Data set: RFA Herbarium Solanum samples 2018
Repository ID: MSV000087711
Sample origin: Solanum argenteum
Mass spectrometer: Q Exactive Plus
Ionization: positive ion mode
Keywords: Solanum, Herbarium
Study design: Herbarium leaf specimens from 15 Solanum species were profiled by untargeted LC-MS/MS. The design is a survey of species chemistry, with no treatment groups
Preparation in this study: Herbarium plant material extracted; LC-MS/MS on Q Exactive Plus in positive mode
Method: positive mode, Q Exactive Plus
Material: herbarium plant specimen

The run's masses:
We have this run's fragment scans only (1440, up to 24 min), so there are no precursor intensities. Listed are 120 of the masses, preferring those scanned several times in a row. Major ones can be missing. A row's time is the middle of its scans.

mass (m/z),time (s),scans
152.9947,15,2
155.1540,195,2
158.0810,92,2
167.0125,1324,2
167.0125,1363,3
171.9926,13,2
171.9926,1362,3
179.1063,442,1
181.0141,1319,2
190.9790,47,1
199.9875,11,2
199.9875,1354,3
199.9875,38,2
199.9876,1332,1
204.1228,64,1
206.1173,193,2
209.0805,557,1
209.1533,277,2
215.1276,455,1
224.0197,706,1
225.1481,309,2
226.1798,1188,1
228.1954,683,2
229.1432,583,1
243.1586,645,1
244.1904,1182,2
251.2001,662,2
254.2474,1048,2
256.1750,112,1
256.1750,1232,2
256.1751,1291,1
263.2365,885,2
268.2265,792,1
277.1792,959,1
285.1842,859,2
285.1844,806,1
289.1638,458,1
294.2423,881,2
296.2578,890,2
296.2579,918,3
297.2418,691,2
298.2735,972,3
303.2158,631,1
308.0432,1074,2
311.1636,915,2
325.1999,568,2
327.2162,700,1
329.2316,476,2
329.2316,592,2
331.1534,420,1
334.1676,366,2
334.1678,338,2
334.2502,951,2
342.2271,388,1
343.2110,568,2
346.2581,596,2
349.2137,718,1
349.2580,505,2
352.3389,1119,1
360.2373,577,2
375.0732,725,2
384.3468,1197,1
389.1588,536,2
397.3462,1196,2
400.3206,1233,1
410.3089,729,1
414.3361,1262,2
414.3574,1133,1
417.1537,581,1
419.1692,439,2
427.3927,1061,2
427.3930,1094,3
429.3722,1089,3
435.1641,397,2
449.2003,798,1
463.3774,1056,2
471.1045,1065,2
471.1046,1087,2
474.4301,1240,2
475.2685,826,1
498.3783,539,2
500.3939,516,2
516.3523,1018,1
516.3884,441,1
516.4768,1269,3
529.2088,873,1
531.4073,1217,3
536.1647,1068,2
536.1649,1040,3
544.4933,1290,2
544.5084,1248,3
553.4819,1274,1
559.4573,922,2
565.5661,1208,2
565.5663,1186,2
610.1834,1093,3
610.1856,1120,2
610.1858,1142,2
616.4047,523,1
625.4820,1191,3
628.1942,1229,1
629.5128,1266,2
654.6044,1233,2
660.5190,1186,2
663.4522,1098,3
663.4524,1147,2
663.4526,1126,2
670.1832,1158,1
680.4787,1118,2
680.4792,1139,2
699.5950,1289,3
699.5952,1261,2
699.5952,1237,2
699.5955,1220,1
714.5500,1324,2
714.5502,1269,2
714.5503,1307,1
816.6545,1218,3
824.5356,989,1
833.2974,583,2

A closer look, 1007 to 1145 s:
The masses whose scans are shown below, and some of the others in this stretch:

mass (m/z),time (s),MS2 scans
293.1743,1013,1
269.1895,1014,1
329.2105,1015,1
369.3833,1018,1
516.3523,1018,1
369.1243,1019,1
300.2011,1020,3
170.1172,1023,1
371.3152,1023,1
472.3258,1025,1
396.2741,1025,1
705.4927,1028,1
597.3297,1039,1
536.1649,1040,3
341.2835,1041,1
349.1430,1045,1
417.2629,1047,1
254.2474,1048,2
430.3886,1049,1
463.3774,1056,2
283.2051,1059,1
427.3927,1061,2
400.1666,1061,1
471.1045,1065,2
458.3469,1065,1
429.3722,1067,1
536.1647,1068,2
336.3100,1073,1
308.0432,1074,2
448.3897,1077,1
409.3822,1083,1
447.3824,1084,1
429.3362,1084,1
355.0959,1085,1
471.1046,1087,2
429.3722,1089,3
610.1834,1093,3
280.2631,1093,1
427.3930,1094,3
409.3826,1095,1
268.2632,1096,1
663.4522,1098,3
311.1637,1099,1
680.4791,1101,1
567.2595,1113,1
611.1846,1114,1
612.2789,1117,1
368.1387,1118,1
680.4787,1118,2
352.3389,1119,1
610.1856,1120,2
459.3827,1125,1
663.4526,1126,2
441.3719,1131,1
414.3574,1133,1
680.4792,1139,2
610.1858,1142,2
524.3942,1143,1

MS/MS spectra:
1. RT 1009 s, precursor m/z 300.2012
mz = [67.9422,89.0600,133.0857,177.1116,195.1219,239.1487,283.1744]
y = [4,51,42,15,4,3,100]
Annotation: Best structure, with high confidence: Hexaethylene glycol, OCCOCCOCCOCCOCCOCCO (C12H26O7, [M+NH4]+). (p = 0.93). Class: Organooxygen compounds.
Possible structures for C12H26O7 [M+NH4]+ (probability):
  Hexaethylene glycol, OCCOCCOCCOCCOCCOCCO (0.93)
  none of these (0.07)
Assigned peaks:
  283.1744: C12H27O7+ (loss of NH3)
  133.0857: C6H13O3+ from *CCOCCOCCO
  89.0600: C4H9O2+ from *CCOCCO

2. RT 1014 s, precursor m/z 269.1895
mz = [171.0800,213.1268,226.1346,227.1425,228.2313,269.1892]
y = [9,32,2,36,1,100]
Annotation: Ion formula C19H25O+; adduct and structure open. (p = 1.00).
Assigned peaks:
  269.1892: C19H25O+ precursor
  227.1425: C16H19O+ (loss of C3H6)
  213.1268: C15H17O+ (loss of C4H8)
  171.0800: C12H11O+ (loss of C7H14)

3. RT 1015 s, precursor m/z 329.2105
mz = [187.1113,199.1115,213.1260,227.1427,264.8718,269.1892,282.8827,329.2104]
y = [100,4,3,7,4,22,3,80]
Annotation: Ion formula C21H29O3+; adduct and structure open. (p = 1.00). Class: Prenol lipids.
Assigned peaks:
  329.2104: C21H29O3+ precursor
  269.1892: C19H25O+ (loss of C2H4O2)
  227.1427: C16H19O+
  199.1115: C14H15O+
  187.1113: C13H15O+

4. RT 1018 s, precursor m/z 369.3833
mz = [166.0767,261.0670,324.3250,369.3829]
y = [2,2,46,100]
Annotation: Ion C23H49N2O+, likely [M+H]+ of C23H48N2O; structure open. (p = 0.96).
Possible structures for C23H48N2O [M+H]+ (probability):
  Stearamidopropyl dimethylamine, CCCCCCCCCCCCCCCCCC(=O)NCCCN(C)C (0.47)
  N-[3-(dimethylamino)propyl]-16-methylheptadecanamide, CC(C)CCCCCCCCCCCCCCC(=O)NCCCN(C)C (0.23)
  none of these (0.30)
Assigned peaks:
  369.3829: C23H49N2O+ precursor
  324.3250: C21H42NO+ (loss of C2H7N)

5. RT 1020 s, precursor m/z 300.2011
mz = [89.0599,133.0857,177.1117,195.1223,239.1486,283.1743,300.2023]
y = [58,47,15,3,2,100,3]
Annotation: Best structure, with high confidence: Hexaethylene glycol, OCCOCCOCCOCCOCCOCCO (C12H26O7, [M+NH4]+). (p = 0.94). Class: Organooxygen compounds.
Possible structures for C12H26O7 [M+NH4]+ (probability):
  Hexaethylene glycol, OCCOCCOCCOCCOCCOCCO (0.94)
  none of these (0.06)
Assigned peaks:
  300.2023: C12H30NO7+ precursor
  283.1743: C12H27O7+ (loss of NH3)
  133.0857: C6H13O3+ from *CCOCCOCCO
  89.0599: C4H9O2+ from *CCOCCO

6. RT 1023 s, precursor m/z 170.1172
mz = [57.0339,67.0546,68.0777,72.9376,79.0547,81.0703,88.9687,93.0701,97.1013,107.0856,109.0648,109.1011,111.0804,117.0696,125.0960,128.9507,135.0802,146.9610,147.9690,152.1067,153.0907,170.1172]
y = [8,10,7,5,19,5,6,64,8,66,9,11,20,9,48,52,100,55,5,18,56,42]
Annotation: Ion formula C9H16NO2+; adduct and structure open. (p = 1.00).
Assigned peaks:
  170.1172: C9H16NO2+ precursor
  153.0907: C9H13O2+ (loss of NH3)
  152.1067: C9H14NO+ (loss of H2O)
  135.0802: C9H11O+ (loss of H2O + NH3)
  125.0960: C8H13O+ (loss of CH3NO)
  117.0696: C9H9+ (loss of 2 H2O + NH3)
  111.0804: C7H11O+ (loss of C2H5NO)
  109.1011: C8H13+ (loss of CH3NO2)
  109.0648: C7H9O+ (loss of C2H7NO)
  107.0856: C8H11+ (loss of CH5NO2)
  97.1013: C7H13+ (loss of C2H3NO2)
  93.0701: C7H9+ (loss of C2H7NO2)
  81.0703: C6H9+ (loss of C3H7NO2)
  79.0547: C6H7+ (loss of C3H9NO2)
  67.0546: C5H7+
  57.0339: C3H5O+

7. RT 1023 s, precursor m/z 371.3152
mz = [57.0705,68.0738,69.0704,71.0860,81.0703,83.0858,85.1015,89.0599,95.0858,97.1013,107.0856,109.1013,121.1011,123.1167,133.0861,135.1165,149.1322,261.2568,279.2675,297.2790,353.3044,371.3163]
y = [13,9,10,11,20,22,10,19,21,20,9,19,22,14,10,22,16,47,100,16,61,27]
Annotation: Ion formula C22H43O4+; adduct and structure open. (p = 1.00). Class: Glycerolipids.
Assigned peaks:
  371.3163: C22H43O4+ precursor
  353.3044: C22H41O3+ (loss of H2O)
  297.2790: C19H37O2+ (loss of C3H6O2)
  279.2675: C19H35O+ (loss of C3H8O3)
  261.2568: C19H33+
  149.1322: C11H17+
  135.1165: C10H15+
  123.1167: C9H15+
  121.1011: C9H13+
  109.1013: C8H13+
  107.0856: C8H11+
  97.1013: C7H13+
  95.0858: C7H11+
  85.1015: C6H13+
  83.0858: C6H11+
  81.0703: C6H9+
  71.0860: C5H11+
  69.0704: C5H9+
  57.0705: C4H9+

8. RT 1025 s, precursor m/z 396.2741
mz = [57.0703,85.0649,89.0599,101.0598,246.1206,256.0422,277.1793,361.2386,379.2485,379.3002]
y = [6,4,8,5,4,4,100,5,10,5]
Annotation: Ion C22H38NO5+, likely [M+NH4]+ of C22H34O5; structure open. (p = 0.96).
Possible structures for C22H34O5 [M+NH4]+ (probability):
  CCCC1(CCC)C(=O)C(C(=O)CC(C)C)=C(O)C(C(=O)CC(C)C)=C1O (0.17)
  none of these (0.83)
Assigned peaks:
  379.2485: C22H35O5+ (loss of NH3)
  277.1793: C17H25O3+
  101.0598: C5H9O2+
  85.0649: C5H9O+
  57.0703: C4H9+

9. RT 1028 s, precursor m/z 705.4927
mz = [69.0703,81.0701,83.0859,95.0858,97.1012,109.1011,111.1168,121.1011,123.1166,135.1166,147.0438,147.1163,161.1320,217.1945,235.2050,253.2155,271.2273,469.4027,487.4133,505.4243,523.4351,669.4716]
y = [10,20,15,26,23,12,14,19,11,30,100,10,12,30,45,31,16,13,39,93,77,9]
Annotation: Ion C41H69O9+, likely [M+H]+ of C41H68O9; structure open. (p = 0.78).
Assigned peaks:
  669.4716: C41H65O7+ (loss of 2 H2O)
  523.4351: C32H59O5+
  505.4243: C32H57O4+
  487.4133: C32H55O3+
  469.4027: C32H53O2+
  271.2273: C16H31O3+
  253.2155: C16H29O2+
  235.2050: C16H27O+
  217.1945: C16H25+
  161.1320: C12H17+
  147.1163: C11H15+
  147.0438: C9H7O2+
  135.1166: C10H15+
  123.1166: C9H15+
  121.1011: C9H13+
  111.1168: C8H15+
  109.1011: C8H13+
  97.1012: C7H13+
  95.0858: C7H11+
  83.0859: C6H11+
  81.0701: C6H9+
  69.0703: C5H9+

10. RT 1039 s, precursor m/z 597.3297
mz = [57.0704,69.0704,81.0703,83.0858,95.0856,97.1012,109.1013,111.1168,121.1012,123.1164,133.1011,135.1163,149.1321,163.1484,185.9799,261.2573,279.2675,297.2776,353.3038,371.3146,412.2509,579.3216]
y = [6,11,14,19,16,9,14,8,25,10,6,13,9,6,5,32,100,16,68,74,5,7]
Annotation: Low-mass fragments fit 163.1484 C12H19+, 149.1321 C11H17+, 135.1163 C10H15+, 133.1011 C10H13+, 123.1164 C9H15+, 121.1012 C9H13+, 111.1168 C8H15+, 109.1013 C8H13+, 97.1012 C7H13+, 95.0856 C7H11+, 83.0858 C6H11+, 81.0703 C6H9+. Formula candidates: C28H55O9P2+, score 0.46; C28H53O11S+, score 0.08. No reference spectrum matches.

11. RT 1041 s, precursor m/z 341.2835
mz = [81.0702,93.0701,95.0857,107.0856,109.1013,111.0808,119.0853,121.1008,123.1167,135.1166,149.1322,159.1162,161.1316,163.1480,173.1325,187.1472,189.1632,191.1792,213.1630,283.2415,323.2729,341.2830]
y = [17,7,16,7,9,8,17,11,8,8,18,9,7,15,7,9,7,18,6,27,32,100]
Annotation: Ion formula C24H37O+; adduct and structure open. (p = 0.99).
Assigned peaks:
  341.2830: C24H37O+ precursor
  323.2729: C24H35+ (loss of H2O)
  283.2415: C21H31+ (loss of C3H6O)
  213.1630: C16H21+
  191.1792: C14H23+
  189.1632: C14H21+
  187.1472: C14H19+
  173.1325: C13H17+
  163.1480: C12H19+
  161.1316: C12H17+
  159.1162: C12H15+
  149.1322: C11H17+
  135.1166: C10H15+
  123.1167: C9H15+
  121.1008: C9H13+
  119.0853: C9H11+
  111.0808: C7H11O+
  109.1013: C8H13+
  107.0856: C8H11+
  95.0857: C7H11+
  93.0701: C7H9+
  81.0702: C6H9+

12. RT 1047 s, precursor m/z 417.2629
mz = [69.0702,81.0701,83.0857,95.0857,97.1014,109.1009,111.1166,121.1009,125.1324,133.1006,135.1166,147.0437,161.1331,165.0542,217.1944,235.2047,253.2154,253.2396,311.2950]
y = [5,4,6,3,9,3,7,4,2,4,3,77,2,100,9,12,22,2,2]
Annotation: Tentative composition C25H37O5+. (p = 0.81).
Assigned peaks:
  253.2154: C16H29O2+
  235.2047: C16H27O+
  217.1944: C16H25+
  165.0542: C9H9O3+
  147.0437: C9H7O2+
  111.1166: C8H15+
  97.1014: C7H13+
  83.0857: C6H11+
  69.0702: C5H9+

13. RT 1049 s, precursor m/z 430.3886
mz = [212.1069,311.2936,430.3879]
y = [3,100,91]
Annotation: Ion formula C25H52NO4+; adduct and structure open. (p = 0.93).
Assigned peaks:
  430.3879: C25H52NO4+ precursor
  311.2936: C20H39O2+

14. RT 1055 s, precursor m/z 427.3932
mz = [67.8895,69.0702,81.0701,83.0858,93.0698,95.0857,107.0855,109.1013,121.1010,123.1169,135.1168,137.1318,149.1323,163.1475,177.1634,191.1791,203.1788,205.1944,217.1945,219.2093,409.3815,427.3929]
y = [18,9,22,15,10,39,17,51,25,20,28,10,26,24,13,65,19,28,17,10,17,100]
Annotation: Ion C30H51O+, likely [M+H]+ of C30H50O; structure open. (p = 0.94). Class: Prenol lipids.
Possible structures for C30H50O [M+H]+ (probability):
  Friedelin, CC1C(=O)CCC2C1(C)CCC1C2(C)CCC2(C)C3CC(C)(C)CCC3(C)CCC12C (0.48)
  Germanicol, CC1(C)C=C2C3CCC4C5(C)CCC(O)C(C)(C)C5CCC4(C)C3(C)CCC2(C)CC1 (0.08)
  CC1C(=O)CCC2C1(C)CCC1(C)C3(C)CCC4(C)CCC(C)(C)CC4C3CCC21C (0.05)
  CC1CC(C)(C)CC2C1CCC1(C)C3CCC4(C)C(C)C(=O)CCC4C3(C)CCC21C (0.03)
  none of these (0.36)
Assigned peaks:
  427.3929: C30H51O+ precursor
  409.3815: C30H49+ (loss of H2O)
  217.1945: C16H25+
  205.1944: C15H25+
  203.1788: C15H23+
  191.1791: C14H23+
  177.1634: C13H21+
  163.1475: C12H19+
  149.1323: C11H17+
  137.1318: C10H17+
  135.1168: C10H15+
  123.1169: C9H15+
  121.1010: C9H13+
  109.1013: C8H13+
  107.0855: C8H11+
  95.0857: C7H11+
  93.0698: C7H9+
  83.0858: C6H11+
  81.0701: C6H9+
  69.0702: C5H9+

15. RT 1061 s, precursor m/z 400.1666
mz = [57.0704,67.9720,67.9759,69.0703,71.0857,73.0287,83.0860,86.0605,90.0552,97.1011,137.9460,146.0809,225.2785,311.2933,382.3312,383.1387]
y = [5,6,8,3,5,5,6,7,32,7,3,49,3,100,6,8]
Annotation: Low-mass fragments fit 146.0809 C6H12NO3+, 97.1011 C7H13+, 90.0552 C3H8NO2+, 73.0287 C3H5O2+. No formula scored well. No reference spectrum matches.

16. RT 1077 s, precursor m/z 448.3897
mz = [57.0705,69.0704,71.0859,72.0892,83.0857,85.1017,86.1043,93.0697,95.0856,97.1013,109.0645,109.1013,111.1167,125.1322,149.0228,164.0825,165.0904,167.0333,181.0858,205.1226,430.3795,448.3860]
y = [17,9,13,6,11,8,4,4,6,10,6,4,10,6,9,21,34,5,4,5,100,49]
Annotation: Mass differences fit H2O to 430.3795. Low-mass fragments fit 149.0228 C8H5O3+, 125.1322 C9H17+, 111.1167 C8H15+, 109.0645 C7H9O+, 97.1013 C7H13+, 95.0856 C7H11+, 83.0857 C6H11+, 71.0859 C5H11+. Formula candidates: C27H50N3O2+, score 0.28. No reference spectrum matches.

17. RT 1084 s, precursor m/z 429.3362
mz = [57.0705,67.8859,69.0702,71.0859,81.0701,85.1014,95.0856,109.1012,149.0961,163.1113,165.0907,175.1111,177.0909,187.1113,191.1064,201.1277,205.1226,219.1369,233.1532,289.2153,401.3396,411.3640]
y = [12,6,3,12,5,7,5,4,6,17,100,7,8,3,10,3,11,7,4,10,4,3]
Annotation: Tentative composition C28H45O3+. This scan alone may not settle the call. (p = 0.68).
Possible structures for C28H44O3 [M+H]+ (probability):
  CCC1CCC(C)C2C(=O)C3C(C)C4(C)C(=O)C(C(C)=O)C(C)CC4(C)CC3(C)CC12 (0.15)
  none of these (0.85)
Assigned peaks:
  289.2153: C19H29O2+
  219.1369: C14H19O2+
  205.1226: C13H17O2+
  191.1064: C12H15O2+
  177.0909: C11H13O2+
  175.1111: C12H15O+
  165.0907: C10H13O2+
  163.1113: C11H15O+
  149.0961: C10H13O+
  95.0856: C7H11+
  85.1014: C6H13+
  81.0701: C6H9+
  71.0859: C5H11+
  57.0705: C4H9+

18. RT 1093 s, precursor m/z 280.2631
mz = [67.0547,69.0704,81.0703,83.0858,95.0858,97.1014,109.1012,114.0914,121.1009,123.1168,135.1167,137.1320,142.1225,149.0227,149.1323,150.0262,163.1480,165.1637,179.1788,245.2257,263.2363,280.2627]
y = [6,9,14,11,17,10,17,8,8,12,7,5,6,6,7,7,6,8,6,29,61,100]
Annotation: Ion C18H34NO+, likely [M+H]+ of C18H33NO; structure open. (p = 0.85).
Assigned peaks:
  280.2627: C18H34NO+ precursor
  263.2363: C18H31O+ (loss of NH3)
  245.2257: C18H29+ (loss of H2O + NH3)
  179.1788: C13H23+
  165.1637: C12H21+
  163.1480: C12H19+
  149.1323: C11H17+
  142.1225: C8H16NO+
  137.1320: C10H17+
  135.1167: C10H15+
  123.1168: C9H15+
  121.1009: C9H13+
  114.0914: C6H12NO+
  109.1012: C8H13+
  97.1014: C7H13+
  95.0858: C7H11+
  83.0858: C6H11+
  81.0703: C6H9+
  69.0704: C5H9+
  67.0547: C5H7+

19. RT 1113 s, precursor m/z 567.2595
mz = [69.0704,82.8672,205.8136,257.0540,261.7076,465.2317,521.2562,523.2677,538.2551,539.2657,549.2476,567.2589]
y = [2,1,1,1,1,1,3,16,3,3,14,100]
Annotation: Ion C33H35N4O5+, likely [M+H]+ of C33H34N4O5; structure open.

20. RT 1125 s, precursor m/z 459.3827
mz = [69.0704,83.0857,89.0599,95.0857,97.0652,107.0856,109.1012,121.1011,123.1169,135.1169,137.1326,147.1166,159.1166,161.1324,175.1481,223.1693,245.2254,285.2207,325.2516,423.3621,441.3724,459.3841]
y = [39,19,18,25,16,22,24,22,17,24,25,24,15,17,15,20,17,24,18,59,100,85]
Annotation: Ion C30H51O3+, likely [M+H]+ of C30H50O3; structure open. (p = 0.82).
Assigned peaks:
  459.3841: C30H51O3+ precursor
  441.3724: C30H49O2+ (loss of H2O)
  423.3621: C30H47O+ (loss of 2 H2O)
  285.2207: C20H29O+
  245.2254: C18H29+
  223.1693: C14H23O2+
  175.1481: C13H19+
  161.1324: C12H17+
  159.1166: C12H15+
  147.1166: C11H15+
  137.1326: C10H17+
  135.1169: C10H15+
  123.1169: C9H15+
  121.1011: C9H13+
  109.1012: C8H13+
  107.0856: C8H11+
  97.0652: C6H9O+
  95.0857: C7H11+
  83.0857: C6H11+
  69.0704: C5H9+

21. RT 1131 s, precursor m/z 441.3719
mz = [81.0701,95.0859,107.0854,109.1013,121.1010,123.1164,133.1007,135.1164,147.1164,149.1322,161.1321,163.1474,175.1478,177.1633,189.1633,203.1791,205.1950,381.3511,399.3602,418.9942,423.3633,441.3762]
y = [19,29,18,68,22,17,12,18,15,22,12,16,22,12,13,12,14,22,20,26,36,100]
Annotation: Mass differences fit C2H4O2 to 381.3511. Low-mass fragments fit 161.1321 C12H17+, 149.1322 C11H17+, 147.1164 C11H15+, 135.1164 C10H15+, 133.1007 C10H13+, 123.1164 C9H15+, 121.1010 C9H13+, 109.1013 C8H13+, 107.0854 C8H11+, 81.0701 C6H9+. No formula scored well. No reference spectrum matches.

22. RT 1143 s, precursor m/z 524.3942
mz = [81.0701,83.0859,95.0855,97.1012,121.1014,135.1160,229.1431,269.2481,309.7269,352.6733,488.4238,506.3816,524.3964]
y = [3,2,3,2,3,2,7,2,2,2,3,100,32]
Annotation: Tentative composition C30H54NO6+.

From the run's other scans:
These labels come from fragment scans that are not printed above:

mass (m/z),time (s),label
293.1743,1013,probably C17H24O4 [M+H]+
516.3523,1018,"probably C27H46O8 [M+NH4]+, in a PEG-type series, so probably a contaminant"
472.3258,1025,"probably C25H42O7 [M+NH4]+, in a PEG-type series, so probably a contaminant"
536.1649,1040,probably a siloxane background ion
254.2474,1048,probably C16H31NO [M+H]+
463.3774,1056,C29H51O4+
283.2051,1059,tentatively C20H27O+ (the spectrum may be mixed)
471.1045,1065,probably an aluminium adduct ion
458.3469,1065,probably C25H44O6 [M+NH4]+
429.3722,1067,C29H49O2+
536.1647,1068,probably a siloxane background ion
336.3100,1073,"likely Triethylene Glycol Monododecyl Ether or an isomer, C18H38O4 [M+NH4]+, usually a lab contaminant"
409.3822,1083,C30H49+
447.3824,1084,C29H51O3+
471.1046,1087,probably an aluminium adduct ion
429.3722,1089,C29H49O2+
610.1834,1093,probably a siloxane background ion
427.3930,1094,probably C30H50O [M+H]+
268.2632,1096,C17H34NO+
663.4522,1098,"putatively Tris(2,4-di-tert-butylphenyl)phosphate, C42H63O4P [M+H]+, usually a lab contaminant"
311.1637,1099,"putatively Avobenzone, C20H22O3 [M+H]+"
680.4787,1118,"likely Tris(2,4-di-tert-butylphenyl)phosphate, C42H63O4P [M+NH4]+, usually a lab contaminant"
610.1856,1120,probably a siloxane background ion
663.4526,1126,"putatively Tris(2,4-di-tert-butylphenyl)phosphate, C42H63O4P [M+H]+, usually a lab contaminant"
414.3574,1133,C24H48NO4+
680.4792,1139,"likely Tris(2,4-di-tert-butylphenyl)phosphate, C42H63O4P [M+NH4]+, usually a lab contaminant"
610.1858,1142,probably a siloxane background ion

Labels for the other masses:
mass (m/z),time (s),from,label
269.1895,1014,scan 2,C19H25O+
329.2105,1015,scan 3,C21H29O3+
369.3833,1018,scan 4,probably C23H48N2O [M+H]+
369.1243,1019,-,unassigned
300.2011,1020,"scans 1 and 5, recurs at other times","Hexaethylene glycol, C12H26O7 [M+NH4]+, usually a lab contaminant (perhaps background, or a peak's tail)"
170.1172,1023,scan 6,C9H16NO2+
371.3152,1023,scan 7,C22H43O4+
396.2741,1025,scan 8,probably C22H34O5 [M+NH4]+
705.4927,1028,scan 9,probably C41H68O9 [M+H]+
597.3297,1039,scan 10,unassigned
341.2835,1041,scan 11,C24H37O+
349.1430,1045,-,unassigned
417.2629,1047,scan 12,tentatively C25H37O5+
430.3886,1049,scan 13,C25H52NO4+
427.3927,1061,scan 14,probably C30H50O [M+H]+
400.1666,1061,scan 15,unassigned
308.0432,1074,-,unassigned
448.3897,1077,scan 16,unassigned
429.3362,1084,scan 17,tentatively C28H45O3+
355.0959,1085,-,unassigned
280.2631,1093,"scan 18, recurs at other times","probably C18H33NO [M+H]+ (perhaps background, or a peak's tail)"
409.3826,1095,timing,probably [M+H-H2O]+ of the molecule that gives 427.3930 (C30H50O)
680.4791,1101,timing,"probably [M+NH4]+ of the molecule that gives 663.4522 (putatively Tris(2,4-di-tert-butylphenyl)phosphate), usually a lab contaminant"
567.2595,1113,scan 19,probably C33H34N4O5 [M+H]+
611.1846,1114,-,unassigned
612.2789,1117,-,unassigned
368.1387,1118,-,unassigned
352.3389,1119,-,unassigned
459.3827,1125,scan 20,probably C30H50O3 [M+H]+
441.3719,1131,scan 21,unassigned
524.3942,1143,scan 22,tentatively C30H54NO6+

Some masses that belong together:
- At 1094 s, 2 masses probably come from one molecule, C30H50O: 427.3930 [M+H]+ and 409.3826 [M+H-H2O]+.
- At 1098 s, 2 masses probably come from one molecule, putatively Tris(2,4-di-tert-butylphenyl)phosphate (C42H63O4P), usually a lab contaminant: 663.4522 [M+H]+ and 680.4791 [M+NH4]+.